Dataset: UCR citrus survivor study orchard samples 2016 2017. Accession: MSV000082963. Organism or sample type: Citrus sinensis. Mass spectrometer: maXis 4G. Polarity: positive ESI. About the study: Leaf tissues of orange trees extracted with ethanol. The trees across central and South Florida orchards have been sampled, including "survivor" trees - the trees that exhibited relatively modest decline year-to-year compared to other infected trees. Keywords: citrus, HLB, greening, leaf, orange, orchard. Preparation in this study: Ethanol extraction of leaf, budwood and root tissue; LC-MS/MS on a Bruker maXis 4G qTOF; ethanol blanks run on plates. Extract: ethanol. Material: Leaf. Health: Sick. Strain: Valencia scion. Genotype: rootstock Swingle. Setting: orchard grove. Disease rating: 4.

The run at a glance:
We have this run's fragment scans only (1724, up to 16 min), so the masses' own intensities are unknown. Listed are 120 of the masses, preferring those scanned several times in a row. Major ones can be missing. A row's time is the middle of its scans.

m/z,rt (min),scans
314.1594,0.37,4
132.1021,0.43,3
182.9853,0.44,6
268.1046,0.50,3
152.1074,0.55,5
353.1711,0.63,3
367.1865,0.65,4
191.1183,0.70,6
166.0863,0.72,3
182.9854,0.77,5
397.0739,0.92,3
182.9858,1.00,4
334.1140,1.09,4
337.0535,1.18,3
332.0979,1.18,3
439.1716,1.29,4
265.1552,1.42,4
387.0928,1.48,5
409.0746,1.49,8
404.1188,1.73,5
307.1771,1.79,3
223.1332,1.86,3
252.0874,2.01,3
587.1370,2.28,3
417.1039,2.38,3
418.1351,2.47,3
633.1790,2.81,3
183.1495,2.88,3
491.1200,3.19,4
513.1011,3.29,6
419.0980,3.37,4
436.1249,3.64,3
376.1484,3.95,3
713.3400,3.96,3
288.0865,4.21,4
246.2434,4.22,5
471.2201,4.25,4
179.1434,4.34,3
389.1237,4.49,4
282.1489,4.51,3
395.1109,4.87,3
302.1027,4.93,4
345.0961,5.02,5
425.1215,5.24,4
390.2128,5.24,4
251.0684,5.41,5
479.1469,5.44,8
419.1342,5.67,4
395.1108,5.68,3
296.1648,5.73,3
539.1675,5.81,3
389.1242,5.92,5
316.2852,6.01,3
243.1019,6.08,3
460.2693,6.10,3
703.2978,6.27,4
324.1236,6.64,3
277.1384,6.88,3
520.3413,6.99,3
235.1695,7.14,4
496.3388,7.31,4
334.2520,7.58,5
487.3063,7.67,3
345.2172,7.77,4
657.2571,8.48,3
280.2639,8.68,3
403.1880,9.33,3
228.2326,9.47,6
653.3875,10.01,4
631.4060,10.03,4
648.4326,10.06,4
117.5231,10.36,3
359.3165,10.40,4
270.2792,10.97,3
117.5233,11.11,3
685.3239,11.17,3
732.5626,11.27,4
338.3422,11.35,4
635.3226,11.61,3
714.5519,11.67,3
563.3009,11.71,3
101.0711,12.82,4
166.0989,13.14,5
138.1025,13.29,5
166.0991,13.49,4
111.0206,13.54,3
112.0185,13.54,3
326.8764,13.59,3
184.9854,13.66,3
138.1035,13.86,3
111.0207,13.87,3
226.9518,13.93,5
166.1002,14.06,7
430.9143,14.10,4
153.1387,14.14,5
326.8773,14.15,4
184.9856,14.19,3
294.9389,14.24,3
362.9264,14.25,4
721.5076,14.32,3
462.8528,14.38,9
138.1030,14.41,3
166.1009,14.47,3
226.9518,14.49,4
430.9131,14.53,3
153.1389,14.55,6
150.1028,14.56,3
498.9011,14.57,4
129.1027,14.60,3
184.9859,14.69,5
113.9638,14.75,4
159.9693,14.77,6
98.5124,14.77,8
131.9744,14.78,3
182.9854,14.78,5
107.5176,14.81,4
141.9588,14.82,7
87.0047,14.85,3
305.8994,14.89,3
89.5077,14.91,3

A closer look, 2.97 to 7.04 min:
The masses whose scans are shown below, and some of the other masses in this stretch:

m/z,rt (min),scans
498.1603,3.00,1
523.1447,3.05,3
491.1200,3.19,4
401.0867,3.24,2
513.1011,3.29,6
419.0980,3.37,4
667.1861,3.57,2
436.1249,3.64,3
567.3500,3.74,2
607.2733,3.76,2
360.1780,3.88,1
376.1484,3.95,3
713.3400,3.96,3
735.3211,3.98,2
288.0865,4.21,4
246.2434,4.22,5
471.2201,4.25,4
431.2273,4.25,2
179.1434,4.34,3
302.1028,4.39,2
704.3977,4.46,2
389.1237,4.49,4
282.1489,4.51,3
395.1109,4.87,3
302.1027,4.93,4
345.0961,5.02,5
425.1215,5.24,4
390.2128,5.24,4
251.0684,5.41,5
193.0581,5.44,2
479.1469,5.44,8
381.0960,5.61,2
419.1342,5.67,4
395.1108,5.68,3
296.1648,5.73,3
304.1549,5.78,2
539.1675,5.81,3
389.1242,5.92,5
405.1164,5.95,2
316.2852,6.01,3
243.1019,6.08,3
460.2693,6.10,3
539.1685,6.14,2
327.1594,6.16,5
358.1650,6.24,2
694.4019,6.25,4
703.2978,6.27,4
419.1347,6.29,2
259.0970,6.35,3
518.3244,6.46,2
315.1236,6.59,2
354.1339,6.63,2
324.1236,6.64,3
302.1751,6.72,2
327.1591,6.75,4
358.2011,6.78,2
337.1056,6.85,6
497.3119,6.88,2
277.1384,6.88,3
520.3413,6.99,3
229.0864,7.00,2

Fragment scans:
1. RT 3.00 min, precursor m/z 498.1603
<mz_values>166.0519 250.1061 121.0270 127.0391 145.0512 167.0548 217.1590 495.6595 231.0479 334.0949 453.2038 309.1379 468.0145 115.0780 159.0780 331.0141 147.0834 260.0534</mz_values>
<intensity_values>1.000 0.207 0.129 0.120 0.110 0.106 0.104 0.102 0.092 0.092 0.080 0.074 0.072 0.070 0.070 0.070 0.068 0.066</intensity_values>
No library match. No formula scored well. Low-mass fragments fit 145.0512 C7H5N4+, 127.0391 C6H7O3+.

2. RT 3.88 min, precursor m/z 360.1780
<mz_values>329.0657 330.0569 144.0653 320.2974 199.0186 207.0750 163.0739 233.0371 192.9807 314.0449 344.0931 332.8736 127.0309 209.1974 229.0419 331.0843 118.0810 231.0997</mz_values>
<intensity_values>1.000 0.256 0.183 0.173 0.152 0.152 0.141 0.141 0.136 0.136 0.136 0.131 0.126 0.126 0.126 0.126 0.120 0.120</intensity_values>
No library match. No formula scored well. Low-mass fragments fit 144.0653 C6H10NO3+.

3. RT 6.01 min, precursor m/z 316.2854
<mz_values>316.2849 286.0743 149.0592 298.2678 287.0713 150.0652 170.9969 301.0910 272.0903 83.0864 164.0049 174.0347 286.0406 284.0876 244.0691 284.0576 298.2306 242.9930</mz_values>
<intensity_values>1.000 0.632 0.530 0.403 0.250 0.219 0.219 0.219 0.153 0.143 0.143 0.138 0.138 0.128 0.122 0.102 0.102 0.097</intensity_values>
Composition C18H38NO3+; not identified further. A better scan would help confirm this.

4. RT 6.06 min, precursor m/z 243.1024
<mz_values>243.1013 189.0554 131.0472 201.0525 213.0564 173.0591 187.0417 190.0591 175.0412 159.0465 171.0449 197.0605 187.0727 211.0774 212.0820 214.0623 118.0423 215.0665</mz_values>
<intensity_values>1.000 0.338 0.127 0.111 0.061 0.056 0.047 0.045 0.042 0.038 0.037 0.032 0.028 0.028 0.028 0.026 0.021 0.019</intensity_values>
Composition C15H15O3+; not identified further. A better scan would help confirm this.

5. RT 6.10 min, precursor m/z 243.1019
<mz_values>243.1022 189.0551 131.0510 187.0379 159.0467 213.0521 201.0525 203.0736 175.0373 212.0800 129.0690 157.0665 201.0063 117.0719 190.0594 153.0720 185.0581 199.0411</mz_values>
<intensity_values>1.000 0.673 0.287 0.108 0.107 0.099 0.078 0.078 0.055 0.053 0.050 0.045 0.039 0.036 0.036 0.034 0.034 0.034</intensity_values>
Composition C15H15O3+; not identified further. A better scan would help confirm this.

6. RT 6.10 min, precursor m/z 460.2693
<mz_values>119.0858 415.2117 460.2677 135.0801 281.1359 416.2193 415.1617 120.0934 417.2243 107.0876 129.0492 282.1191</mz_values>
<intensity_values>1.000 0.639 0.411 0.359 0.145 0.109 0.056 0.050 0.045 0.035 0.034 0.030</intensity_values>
Ion formula probably C26H38NO6+. Confidence 0.59.
Fragment ions:
  119.0858: C9H11+
  135.0801: C9H11O+
  415.2117: C24H31O6+ (loss of C2H7N)
  416.2193: C24H32O6+•
  460.2677: C26H38NO6+ precursor

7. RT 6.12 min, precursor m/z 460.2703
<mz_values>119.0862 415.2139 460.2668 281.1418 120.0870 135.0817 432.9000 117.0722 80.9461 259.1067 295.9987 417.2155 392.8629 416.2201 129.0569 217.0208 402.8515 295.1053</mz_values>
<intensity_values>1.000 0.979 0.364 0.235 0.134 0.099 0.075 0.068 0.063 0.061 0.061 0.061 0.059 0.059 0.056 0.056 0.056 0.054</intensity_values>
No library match. Tentative formulas, best first: C26H38NO6+, score 0.41. Precursor loses C2H7N to 415.2139. Low-mass fragments fit 119.0862 C9H11+.

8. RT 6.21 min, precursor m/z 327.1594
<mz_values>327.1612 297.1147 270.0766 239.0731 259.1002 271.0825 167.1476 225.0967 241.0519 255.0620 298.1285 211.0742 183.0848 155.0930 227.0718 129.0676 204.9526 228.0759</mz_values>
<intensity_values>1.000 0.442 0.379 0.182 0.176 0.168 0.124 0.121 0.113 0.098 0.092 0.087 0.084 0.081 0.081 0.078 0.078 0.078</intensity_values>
Likely formula C20H22O4 ([M+H]+, ion C20H23O4+).

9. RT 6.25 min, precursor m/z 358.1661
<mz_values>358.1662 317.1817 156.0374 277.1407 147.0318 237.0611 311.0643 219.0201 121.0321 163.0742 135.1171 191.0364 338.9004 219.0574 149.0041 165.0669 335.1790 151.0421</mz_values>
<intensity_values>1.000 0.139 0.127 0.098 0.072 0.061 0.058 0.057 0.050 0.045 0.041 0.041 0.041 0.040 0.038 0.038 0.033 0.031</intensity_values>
Ion formula probably C20H24NO5+. A better scan would help confirm this.

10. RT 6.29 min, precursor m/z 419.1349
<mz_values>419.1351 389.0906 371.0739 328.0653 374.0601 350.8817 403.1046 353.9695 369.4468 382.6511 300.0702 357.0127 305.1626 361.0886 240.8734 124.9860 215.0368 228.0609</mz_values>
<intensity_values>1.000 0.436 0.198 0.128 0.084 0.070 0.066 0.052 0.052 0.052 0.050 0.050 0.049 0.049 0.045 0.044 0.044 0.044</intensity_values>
Ion formula probably C21H23O9+.

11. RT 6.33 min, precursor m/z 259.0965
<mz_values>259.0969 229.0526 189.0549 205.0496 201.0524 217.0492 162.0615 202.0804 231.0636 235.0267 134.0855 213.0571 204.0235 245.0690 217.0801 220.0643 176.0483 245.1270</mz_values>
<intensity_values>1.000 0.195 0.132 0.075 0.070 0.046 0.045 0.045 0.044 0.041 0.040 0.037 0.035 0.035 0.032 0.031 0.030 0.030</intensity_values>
Composition C15H15O4+; not identified further.

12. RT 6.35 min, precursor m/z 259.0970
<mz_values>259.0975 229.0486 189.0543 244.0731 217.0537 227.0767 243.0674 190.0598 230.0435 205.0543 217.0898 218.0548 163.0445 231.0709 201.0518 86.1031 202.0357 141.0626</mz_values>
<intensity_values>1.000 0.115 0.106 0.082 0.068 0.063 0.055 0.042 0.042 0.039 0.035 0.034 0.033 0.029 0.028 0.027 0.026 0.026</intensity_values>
Composition C15H15O4+; not identified further.

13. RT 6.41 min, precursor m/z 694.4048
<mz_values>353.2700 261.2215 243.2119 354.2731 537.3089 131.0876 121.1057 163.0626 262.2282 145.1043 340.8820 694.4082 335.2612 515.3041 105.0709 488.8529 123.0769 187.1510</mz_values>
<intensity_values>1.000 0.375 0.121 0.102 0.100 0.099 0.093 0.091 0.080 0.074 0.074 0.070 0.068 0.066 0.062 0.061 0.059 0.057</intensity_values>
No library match. No formula scored well.

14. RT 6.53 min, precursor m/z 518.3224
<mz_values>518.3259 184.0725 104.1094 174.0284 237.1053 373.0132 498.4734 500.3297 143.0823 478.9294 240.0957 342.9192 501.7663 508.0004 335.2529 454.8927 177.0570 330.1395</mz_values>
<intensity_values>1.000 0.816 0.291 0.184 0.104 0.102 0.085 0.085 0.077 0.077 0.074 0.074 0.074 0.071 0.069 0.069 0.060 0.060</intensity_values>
Ion formula probably C24H50NNaO7P+. Confidence 0.90. Class: Glycerophospholipids.

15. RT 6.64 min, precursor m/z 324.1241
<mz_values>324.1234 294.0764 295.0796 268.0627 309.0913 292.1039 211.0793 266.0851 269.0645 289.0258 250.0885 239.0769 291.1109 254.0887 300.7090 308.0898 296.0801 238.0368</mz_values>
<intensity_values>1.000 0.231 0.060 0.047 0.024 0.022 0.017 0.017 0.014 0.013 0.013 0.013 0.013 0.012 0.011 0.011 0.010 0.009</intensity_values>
Composition C19H18NO4+; not identified further. A better scan would help confirm this. Confidence 0.91.
Fragment ions:
  294.0764: C17H12NO4+ (loss of C2H6)
  324.1234: C19H18NO4+ precursor

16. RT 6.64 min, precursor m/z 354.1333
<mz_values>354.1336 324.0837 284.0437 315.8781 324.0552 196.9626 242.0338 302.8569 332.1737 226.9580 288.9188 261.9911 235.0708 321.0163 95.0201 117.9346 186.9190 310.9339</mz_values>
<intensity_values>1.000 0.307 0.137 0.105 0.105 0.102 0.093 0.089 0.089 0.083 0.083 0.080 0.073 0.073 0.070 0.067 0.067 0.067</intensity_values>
Ion formula probably C20H20NO5+. A better scan would help confirm this.

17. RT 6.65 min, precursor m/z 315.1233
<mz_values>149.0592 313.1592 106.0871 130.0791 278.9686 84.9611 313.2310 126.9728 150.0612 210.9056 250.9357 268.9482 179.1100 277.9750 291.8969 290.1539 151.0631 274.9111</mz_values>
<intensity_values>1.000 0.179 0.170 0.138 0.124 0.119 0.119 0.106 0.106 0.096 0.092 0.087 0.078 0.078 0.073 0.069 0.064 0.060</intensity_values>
Ion formula probably C18H19O5+. A better scan would help confirm this.

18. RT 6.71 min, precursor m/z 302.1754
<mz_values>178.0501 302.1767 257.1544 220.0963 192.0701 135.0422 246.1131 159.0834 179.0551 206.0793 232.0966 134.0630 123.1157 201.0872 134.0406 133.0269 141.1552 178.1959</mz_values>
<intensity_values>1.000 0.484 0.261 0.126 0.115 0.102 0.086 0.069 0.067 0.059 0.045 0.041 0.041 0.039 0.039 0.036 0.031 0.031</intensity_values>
Likely formula C18H23NO3 ([M+H]+, ion C18H24NO3+). A better scan would help confirm this. Confidence 0.76.
Fragment ions:
  178.0501: C9H8NO3+
  220.0963: C12H14NO3+ (loss of C6H10)
  232.0966: C13H14NO3+ (loss of C5H10)
  246.1131: C14H16NO3+ (loss of C4H8)
  257.1544: C17H21O2+ (loss of CH3NO)
  302.1767: C18H24NO3+ precursor

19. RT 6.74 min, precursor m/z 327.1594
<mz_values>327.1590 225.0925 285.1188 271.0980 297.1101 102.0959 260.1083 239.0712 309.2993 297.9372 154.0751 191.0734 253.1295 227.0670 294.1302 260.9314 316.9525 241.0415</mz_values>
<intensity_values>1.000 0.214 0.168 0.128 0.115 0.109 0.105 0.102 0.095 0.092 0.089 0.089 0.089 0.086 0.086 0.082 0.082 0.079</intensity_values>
Likely formula C20H22O4 ([M+H]+, ion C20H23O4+).

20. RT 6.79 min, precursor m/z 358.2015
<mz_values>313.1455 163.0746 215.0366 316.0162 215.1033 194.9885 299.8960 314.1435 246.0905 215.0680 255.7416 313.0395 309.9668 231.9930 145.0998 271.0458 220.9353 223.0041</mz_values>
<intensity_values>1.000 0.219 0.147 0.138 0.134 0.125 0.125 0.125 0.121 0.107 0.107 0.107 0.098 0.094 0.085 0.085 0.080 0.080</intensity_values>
Ion formula probably C21H28NO4+.

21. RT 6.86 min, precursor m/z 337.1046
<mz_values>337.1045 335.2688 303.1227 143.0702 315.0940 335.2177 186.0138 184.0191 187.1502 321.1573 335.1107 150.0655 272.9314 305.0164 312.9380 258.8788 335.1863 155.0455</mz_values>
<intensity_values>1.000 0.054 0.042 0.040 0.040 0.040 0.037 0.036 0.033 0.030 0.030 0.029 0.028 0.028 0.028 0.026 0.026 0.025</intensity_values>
Ion formula probably C18H18NaO5+. This ion alone may not settle the call.

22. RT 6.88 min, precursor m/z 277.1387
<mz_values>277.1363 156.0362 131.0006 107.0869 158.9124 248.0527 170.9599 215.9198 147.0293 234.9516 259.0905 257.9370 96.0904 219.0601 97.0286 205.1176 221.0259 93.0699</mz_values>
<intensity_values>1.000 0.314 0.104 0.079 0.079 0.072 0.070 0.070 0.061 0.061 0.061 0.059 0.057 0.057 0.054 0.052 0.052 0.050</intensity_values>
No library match. No formula scored well. Low-mass fragments fit 147.0293 C5H7O5+, 97.0286 C5H5O2+, 93.0699 C7H9+.

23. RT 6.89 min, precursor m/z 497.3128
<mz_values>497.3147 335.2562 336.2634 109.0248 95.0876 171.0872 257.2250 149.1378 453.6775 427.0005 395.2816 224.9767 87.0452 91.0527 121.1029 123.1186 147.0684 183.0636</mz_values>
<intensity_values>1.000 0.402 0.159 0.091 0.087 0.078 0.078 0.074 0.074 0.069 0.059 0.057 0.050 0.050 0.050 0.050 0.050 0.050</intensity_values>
Ion formula probably C27H45O8+. A better scan would help confirm this.

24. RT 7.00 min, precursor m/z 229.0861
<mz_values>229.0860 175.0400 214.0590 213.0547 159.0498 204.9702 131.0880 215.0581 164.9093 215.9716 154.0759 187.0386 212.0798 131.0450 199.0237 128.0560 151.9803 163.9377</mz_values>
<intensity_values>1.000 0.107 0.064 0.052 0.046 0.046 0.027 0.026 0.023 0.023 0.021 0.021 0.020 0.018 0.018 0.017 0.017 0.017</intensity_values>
Composition C14H13O3+; not identified further.

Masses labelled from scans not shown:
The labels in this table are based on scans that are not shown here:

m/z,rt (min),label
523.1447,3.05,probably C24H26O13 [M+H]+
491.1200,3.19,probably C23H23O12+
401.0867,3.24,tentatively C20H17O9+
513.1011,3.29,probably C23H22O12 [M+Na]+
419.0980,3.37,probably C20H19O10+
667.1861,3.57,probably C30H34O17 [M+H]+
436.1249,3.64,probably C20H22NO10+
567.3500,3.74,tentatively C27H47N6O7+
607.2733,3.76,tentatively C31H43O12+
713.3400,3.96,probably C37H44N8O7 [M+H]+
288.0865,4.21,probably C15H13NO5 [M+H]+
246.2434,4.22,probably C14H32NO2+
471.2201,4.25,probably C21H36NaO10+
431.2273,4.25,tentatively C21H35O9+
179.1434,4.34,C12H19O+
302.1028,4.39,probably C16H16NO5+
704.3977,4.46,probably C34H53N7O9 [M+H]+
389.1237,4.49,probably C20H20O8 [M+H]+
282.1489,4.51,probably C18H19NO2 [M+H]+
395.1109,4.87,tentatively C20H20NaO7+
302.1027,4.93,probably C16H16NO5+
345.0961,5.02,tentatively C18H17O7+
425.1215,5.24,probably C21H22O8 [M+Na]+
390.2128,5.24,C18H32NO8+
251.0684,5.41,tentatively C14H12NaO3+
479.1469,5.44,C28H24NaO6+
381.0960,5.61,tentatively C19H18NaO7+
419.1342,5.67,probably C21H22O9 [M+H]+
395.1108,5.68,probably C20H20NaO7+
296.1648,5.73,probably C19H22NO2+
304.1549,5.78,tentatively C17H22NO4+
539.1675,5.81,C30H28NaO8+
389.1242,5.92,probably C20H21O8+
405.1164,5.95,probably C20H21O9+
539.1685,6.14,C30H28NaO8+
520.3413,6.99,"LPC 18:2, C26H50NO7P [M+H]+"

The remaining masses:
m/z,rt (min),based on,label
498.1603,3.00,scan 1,unknown
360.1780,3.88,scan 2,unknown
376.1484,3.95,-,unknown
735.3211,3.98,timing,probably [M+Na]+ of the molecule that gives 713.3400 (C37H44N8O7)
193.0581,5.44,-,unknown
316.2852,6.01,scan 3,probably C18H38NO3+
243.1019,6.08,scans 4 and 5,probably C15H15O3+
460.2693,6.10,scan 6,tentatively C26H38NO6+
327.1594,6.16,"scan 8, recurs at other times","probably C20H22O4 [M+H]+ (perhaps background, or a peak's tail)"
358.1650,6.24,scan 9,tentatively C20H24NO5+
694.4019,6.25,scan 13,unknown
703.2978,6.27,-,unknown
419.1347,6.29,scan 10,tentatively C21H23O9+
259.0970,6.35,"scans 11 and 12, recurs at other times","probably C15H15O4+ (perhaps background, or a peak's tail)"
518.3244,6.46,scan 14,tentatively C24H50NNaO7P+
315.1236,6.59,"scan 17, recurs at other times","tentatively C18H19O5+ (perhaps background, or a peak's tail)"
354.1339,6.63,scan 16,tentatively C20H20NO5+
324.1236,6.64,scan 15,probably C19H18NO4+
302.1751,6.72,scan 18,probably C18H23NO3 [M+H]+
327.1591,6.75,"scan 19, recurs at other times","probably C20H22O4 [M+H]+ (perhaps background, or a peak's tail)"
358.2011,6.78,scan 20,tentatively C21H28NO4+
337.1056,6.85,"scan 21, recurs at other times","tentatively C18H18NaO5+ (perhaps background, or a peak's tail)"
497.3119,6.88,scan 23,tentatively C27H45O8+
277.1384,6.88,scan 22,unknown
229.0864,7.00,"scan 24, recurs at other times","probably C14H13O3+ (perhaps background, or a peak's tail)"

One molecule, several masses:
- At 3.96 min, 2 masses probably come from one molecule, C37H44N8O7: 713.3400 [M+H]+ and 735.3211 [M+Na]+.